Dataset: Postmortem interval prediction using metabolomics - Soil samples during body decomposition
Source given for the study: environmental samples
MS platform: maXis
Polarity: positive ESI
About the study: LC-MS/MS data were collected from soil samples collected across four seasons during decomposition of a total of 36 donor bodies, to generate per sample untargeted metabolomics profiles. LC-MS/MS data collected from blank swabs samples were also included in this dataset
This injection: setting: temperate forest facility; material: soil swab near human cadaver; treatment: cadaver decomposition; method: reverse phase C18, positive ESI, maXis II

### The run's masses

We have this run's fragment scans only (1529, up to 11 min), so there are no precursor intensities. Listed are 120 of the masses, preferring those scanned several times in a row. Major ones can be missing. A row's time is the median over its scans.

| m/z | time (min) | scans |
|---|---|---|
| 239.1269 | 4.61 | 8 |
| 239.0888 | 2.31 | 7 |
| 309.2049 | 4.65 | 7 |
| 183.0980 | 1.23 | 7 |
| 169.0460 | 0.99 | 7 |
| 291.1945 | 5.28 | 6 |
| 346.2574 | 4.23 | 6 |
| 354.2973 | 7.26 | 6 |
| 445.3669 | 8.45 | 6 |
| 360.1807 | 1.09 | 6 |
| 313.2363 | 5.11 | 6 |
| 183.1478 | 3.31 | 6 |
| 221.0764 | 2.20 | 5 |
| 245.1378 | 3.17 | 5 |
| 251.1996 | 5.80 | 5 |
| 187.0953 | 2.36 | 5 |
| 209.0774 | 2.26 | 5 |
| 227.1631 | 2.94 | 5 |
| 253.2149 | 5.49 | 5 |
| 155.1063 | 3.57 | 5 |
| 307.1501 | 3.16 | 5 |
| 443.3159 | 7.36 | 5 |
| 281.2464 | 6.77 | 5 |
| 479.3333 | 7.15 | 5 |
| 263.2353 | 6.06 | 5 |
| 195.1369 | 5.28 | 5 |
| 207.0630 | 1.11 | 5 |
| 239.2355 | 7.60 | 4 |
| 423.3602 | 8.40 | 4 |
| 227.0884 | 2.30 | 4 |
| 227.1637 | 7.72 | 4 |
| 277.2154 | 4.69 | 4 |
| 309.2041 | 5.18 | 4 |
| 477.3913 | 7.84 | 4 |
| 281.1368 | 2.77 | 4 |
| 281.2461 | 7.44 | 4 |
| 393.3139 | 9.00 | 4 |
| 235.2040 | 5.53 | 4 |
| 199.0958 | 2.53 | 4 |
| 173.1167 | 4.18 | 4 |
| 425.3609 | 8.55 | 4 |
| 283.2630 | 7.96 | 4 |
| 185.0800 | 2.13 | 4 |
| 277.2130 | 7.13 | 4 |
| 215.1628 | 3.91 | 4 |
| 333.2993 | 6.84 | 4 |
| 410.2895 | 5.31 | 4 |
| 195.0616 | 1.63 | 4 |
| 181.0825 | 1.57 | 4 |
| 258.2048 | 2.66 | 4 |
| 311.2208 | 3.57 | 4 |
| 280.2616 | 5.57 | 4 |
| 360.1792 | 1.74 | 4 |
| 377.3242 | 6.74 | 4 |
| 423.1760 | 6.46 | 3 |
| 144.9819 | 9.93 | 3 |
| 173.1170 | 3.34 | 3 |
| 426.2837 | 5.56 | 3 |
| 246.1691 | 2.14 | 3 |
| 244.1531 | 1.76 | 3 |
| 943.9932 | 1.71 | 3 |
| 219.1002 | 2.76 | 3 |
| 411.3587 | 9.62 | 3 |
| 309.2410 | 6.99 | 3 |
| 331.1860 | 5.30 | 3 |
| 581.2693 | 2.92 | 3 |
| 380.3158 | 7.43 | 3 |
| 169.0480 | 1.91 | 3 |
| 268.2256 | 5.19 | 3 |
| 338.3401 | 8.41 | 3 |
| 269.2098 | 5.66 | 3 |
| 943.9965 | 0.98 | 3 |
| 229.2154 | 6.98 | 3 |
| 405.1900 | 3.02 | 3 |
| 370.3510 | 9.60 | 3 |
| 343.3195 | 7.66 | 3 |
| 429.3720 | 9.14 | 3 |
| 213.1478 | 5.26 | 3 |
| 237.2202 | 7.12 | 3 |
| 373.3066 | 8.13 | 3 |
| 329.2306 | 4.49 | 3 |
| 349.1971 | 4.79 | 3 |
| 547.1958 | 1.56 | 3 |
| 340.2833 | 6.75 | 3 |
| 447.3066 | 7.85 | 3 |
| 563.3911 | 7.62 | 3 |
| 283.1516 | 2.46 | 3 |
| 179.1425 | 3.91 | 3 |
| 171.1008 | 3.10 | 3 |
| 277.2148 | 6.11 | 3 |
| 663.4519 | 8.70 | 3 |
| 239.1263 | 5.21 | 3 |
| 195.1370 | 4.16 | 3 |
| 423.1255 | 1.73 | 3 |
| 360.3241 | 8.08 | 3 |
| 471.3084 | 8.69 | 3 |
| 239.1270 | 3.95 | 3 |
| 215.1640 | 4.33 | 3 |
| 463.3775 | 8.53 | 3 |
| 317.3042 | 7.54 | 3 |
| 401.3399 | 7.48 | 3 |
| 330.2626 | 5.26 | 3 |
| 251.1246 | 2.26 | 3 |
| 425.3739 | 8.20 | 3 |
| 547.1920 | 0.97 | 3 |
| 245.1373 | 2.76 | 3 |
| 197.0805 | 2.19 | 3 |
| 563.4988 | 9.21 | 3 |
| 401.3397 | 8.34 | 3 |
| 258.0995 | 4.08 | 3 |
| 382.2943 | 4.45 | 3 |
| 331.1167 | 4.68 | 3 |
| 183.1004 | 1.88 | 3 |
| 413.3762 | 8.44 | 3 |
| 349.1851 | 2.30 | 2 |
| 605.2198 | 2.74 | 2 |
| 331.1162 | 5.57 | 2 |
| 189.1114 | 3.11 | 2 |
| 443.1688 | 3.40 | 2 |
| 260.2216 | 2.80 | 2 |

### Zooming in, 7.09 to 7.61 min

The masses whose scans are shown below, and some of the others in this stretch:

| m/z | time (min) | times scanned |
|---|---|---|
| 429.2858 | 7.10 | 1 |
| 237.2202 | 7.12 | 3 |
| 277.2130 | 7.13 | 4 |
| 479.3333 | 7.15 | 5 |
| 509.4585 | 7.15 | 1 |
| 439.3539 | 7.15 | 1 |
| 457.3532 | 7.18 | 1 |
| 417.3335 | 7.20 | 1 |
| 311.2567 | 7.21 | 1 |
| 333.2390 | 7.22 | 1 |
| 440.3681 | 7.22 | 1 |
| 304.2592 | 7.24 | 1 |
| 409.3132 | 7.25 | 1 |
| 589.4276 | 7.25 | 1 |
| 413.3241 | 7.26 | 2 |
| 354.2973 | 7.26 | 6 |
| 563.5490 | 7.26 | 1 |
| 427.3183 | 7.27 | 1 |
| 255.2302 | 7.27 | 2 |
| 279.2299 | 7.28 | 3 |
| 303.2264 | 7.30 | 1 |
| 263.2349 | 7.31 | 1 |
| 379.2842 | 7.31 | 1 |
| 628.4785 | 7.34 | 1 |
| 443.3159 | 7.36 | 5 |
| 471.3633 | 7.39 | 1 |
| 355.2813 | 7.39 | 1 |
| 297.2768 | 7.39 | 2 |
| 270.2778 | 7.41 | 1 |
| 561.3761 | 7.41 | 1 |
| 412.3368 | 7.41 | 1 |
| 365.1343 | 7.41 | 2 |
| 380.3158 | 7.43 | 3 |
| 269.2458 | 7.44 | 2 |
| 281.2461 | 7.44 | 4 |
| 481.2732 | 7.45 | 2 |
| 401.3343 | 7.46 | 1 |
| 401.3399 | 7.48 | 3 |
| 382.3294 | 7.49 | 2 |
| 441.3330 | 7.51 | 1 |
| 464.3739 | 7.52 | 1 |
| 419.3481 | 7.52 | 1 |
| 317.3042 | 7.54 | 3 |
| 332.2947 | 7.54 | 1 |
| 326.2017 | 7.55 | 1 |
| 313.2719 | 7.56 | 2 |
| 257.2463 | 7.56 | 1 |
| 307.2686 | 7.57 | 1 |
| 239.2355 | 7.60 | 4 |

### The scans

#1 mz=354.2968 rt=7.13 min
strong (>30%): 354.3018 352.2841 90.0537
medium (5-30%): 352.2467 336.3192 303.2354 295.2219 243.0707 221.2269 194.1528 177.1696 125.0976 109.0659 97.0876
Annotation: Composition C21H40NO3+; not identified further. A better scan would help confirm this.

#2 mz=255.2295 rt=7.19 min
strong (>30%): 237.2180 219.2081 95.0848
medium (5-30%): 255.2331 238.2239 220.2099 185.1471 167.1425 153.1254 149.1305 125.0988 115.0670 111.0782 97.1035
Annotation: Tentative composition C16H31O2+.

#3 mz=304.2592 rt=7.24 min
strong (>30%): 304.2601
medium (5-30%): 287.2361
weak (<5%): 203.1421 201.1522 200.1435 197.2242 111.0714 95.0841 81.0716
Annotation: Tentatively the lipid FA 18:1 amide (C18H35NO, [M+Na]+). This ion alone may not settle the call.
Annotated peaks:
  81.0716: C6H9+
  197.2242: C14H29+
  203.1421: C12H20NaO+
  287.2361: C18H32NaO+ (NH3 lost)
  304.2601: C18H35NNaO+ precursor

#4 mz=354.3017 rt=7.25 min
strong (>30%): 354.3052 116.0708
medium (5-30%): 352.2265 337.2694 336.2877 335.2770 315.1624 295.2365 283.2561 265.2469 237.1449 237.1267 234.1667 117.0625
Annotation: By mass alone: 116.0708 C5H10NO2+. Candidate ion formulas, none certain: C21H40NO3+ 0.36.

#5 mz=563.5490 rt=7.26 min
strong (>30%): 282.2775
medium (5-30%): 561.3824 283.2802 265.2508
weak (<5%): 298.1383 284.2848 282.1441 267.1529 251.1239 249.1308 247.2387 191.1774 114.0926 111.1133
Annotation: Elutes with scan 3, and together they fit one molecule, C18H35NO, as [M+Na]+ there and [2M+H]+ here. That would make the ion C36H71N2O2+.
Annotated peaks:
  247.2387: C13H31N2O2+
  265.2508: C18H33O+
  282.2775: C18H36NO+

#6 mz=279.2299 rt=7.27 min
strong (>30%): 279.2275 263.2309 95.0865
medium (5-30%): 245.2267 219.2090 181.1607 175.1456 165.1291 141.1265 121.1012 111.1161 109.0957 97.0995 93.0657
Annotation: Precursor loses C2H4O2 to 219.2090. By mass alone: 111.1161 C8H15+, 97.0995 C7H13+, 95.0865 C7H11+.

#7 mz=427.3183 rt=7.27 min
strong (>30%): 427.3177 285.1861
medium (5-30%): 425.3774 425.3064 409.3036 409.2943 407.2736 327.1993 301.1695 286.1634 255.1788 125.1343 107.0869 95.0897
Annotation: Tentative composition C28H43O3+.

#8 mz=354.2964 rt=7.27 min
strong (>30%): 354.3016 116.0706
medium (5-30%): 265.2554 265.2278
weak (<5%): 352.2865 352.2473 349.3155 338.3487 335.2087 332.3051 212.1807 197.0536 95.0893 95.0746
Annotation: Ion C21H40NO3+, likely [M+H]+ of C21H39NO3; structure open. A better scan would help confirm this.
Annotated peaks:
  116.0706: C5H10NO2+
  265.2554: C18H33O+ (C3H7NO2 lost)
  354.3016: C21H40NO3+ precursor

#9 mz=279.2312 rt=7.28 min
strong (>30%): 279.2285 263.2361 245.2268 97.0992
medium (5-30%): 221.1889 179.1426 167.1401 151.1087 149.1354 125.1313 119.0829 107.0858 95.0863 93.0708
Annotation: Composition C18H31O2+; not identified further.

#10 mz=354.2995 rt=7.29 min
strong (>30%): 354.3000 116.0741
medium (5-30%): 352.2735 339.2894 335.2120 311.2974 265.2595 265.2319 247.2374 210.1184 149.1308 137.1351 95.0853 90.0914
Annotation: Tentative composition C21H40NO3+. A better scan would help confirm this.

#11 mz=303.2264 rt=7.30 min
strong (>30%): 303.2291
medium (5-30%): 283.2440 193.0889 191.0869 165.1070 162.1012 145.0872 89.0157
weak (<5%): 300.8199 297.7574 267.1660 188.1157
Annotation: Composition C18H32NaO2+; not identified further. This ion alone may not settle the call.

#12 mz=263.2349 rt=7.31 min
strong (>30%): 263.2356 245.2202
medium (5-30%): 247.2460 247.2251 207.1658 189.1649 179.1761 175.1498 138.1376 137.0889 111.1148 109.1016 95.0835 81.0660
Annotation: Composition C18H31O+; not identified further. A better scan would help confirm this.

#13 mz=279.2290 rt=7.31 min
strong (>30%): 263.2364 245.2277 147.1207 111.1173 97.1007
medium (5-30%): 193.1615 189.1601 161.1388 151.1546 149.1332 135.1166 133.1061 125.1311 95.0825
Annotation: By mass alone: 125.1311 C9H17+, 111.1173 C8H15+, 97.1007 C7H13+. Candidate ion formulas, none certain: C18H31O2+ 0.27.

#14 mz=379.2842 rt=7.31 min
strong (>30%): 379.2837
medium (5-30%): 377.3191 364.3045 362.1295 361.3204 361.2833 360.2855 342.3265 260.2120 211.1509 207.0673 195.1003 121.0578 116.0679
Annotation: Tentative composition C21H40NaO4+. This ion alone may not settle the call.

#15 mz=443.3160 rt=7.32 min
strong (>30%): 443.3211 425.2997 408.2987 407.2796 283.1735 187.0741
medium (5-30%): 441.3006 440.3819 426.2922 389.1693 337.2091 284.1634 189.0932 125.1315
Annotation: Precursor loses NH3 to 426.2922. By mass alone: 125.1315 C9H17+.

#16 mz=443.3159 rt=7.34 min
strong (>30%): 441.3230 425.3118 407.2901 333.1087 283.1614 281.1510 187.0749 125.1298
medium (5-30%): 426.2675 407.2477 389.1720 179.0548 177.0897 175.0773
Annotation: Tentative composition C28H43O4+. Some main peaks are unassigned, so the spectrum may be mixed.

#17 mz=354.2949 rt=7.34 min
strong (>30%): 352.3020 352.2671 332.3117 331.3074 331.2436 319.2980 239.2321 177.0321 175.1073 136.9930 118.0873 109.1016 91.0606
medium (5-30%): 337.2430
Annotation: Tentative composition C21H40NO3+. A better scan would help confirm this. Some main peaks are unassigned, so the spectrum may be mixed.

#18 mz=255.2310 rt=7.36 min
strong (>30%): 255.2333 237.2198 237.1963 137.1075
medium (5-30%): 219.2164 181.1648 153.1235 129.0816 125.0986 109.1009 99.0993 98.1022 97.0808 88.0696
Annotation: Tentative composition C16H31O2+. Some main peaks are unassigned, so the spectrum may be mixed.

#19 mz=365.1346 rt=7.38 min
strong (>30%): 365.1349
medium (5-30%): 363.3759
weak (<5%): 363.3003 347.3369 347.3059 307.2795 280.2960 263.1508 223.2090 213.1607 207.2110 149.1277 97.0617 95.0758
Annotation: Tentative composition C20H22NaO5+. This ion alone may not settle the call.

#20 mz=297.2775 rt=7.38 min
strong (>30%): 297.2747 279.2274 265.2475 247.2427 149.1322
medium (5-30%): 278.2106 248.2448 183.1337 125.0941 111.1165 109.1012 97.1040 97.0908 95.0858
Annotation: By mass alone: 111.1165 C8H15+.

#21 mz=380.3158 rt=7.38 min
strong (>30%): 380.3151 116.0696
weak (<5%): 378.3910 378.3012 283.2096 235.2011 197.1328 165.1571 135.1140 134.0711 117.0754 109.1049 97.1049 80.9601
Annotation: Ion C23H42NO3+, likely [M+H]+ of C23H41NO3; structure open. Class: Carboxylic acids and derivatives.
Annotated peaks:
  116.0696: C5H10NO2+
  197.1328: C15H17+
  380.3151: C23H42NO3+ precursor

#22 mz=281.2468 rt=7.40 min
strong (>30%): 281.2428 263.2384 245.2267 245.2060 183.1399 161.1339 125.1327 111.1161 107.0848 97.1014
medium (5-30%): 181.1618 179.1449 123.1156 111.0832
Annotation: Composition C18H33O2+; not identified further.
Annotated peaks:
  97.1014: C7H13+
  107.0848: C8H11+
  111.1161: C8H15+
  123.1156: C9H15+
  125.1327: C9H17+
  179.1449: C12H19O+
  183.1399: C11H19O2+ (C7H14 lost)
  245.2267: C18H29+ (2 H2O lost)
  263.2384: C18H31O+ (H2O lost)

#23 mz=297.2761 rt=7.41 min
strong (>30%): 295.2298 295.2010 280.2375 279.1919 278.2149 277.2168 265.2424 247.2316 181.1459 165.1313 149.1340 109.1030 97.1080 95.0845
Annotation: Composition C19H37O2+; not identified further. A better scan would help confirm this. Some main peaks are unassigned, so the spectrum may be mixed.

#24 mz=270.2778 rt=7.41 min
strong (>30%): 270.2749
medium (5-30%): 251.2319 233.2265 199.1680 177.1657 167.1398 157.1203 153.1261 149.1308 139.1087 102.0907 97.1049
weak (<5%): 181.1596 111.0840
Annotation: Unknown.

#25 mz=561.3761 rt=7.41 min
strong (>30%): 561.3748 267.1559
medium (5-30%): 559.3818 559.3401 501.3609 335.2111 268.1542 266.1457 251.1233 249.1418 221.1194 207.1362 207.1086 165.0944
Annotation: Precursor loses C2H4O2 to 501.3609.

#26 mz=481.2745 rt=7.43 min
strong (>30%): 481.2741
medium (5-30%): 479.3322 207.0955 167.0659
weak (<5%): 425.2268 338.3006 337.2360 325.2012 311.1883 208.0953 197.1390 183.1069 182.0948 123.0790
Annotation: Ion C24H42NaO8+, likely [M+Na]+ of C24H42O8; structure open. Class: Carboxylic acids and derivatives. This ion alone may not settle the call.
Annotated peaks:
  167.0659: C7H12NaO3+
  311.1883: C17H27O5+
  481.2741: C24H42NaO8+ precursor

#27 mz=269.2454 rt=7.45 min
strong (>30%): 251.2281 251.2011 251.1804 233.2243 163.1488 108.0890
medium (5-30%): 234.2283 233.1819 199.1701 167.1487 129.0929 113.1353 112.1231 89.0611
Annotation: Tentative composition C17H33O2+. A better scan would help confirm this. Some main peaks are unassigned, so the spectrum may be mixed.

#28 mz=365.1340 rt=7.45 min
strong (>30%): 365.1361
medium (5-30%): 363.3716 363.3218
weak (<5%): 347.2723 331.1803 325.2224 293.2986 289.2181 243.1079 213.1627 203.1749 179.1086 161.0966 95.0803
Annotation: Composition C20H22NaO5+; not identified further. This ion alone may not settle the call.

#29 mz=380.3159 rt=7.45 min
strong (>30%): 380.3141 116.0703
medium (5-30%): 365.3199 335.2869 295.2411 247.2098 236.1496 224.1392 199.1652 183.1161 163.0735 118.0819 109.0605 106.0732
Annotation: Tentative composition C23H42NO3+. A better scan would help confirm this.

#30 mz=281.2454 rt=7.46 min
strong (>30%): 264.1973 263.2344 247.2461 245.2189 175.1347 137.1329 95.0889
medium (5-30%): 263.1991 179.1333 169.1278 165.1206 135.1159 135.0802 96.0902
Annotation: Tentative composition C18H33O2+. Some main peaks are unassigned, so the spectrum may be mixed.

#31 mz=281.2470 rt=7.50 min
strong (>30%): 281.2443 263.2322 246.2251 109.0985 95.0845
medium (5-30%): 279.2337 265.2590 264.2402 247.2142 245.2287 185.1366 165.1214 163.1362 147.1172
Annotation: Tentative composition C18H33O2+. Some main peaks are unassigned, so the spectrum may be mixed.

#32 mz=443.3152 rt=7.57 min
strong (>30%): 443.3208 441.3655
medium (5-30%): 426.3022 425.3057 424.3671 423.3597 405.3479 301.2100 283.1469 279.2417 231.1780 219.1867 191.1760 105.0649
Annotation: Precursor loses H2O to 425.3057.

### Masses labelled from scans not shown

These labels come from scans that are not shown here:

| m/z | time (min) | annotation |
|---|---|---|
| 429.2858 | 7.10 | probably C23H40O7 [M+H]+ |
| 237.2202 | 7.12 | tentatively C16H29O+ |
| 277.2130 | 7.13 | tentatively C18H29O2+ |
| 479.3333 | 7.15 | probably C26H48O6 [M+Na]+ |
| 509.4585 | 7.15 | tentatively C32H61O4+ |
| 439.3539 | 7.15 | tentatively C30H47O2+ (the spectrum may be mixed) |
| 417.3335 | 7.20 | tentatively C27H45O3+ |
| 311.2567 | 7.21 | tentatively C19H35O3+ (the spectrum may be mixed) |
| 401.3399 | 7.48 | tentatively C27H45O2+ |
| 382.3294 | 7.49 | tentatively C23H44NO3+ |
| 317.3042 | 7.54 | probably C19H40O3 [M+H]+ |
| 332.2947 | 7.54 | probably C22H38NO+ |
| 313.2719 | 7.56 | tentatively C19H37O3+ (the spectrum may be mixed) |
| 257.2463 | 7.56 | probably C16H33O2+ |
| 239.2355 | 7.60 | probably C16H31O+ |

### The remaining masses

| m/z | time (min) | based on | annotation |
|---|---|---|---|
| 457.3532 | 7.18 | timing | probably [M+H]+ of the molecule that gives 479.3333 (C26H48O6) |
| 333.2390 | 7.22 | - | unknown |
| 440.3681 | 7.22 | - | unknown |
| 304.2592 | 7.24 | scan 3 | tentatively FA 18:1 amide, C18H35NO [M+Na]+, usually a lab contaminant |
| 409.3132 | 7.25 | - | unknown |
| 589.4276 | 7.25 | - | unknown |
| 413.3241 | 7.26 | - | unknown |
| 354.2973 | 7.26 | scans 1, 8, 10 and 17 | probably C21H39NO3 [M+H]+ |
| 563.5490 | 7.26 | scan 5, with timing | probably [2M+H]+ of the molecule that gives 304.2592 (tentatively FA 18:1 amide), usually a lab contaminant |
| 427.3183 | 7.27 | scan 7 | tentatively C28H43O3+ |
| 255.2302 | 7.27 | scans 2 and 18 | tentatively C16H31O2+ |
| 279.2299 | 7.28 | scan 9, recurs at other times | probably C18H31O2+ (perhaps background, or a peak's tail) |
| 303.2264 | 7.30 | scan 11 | probably C18H32NaO2+ |
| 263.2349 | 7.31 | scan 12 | probably C18H31O+ |
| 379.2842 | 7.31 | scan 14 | tentatively C21H40NaO4+ |
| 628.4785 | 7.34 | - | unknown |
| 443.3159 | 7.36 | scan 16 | tentatively C28H43O4+ (the spectrum may be mixed) |
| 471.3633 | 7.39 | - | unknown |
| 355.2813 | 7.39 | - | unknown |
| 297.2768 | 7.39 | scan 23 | probably C19H37O2+ (the spectrum may be mixed) |
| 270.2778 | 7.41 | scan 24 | unknown |
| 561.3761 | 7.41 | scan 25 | unknown |
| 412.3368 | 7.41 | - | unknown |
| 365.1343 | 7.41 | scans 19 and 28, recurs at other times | tentatively C20H22NaO5+ (perhaps background, or a peak's tail) |
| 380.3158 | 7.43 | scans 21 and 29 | probably C23H41NO3 [M+H]+ |
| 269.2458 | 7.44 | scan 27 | tentatively C17H33O2+ (the spectrum may be mixed) |
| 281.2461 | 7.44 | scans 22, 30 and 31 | C18H33O2+ |
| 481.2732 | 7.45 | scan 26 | probably C24H42O8 [M+Na]+ |
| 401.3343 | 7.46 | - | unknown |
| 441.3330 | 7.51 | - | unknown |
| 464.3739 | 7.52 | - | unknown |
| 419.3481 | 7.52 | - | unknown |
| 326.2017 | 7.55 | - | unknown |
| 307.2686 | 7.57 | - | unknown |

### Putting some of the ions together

- At 7.15 min, 2 masses probably come from one molecule, C26H48O6: 479.3333 [M+Na]+ and 457.3532 [M+H]+.
- At 7.24 min, 2 masses probably come from one molecule, tentatively FA 18:1 amide (C18H35NO), usually a lab contaminant: 304.2592 [M+Na]+ and 563.5490 [2M+H]+.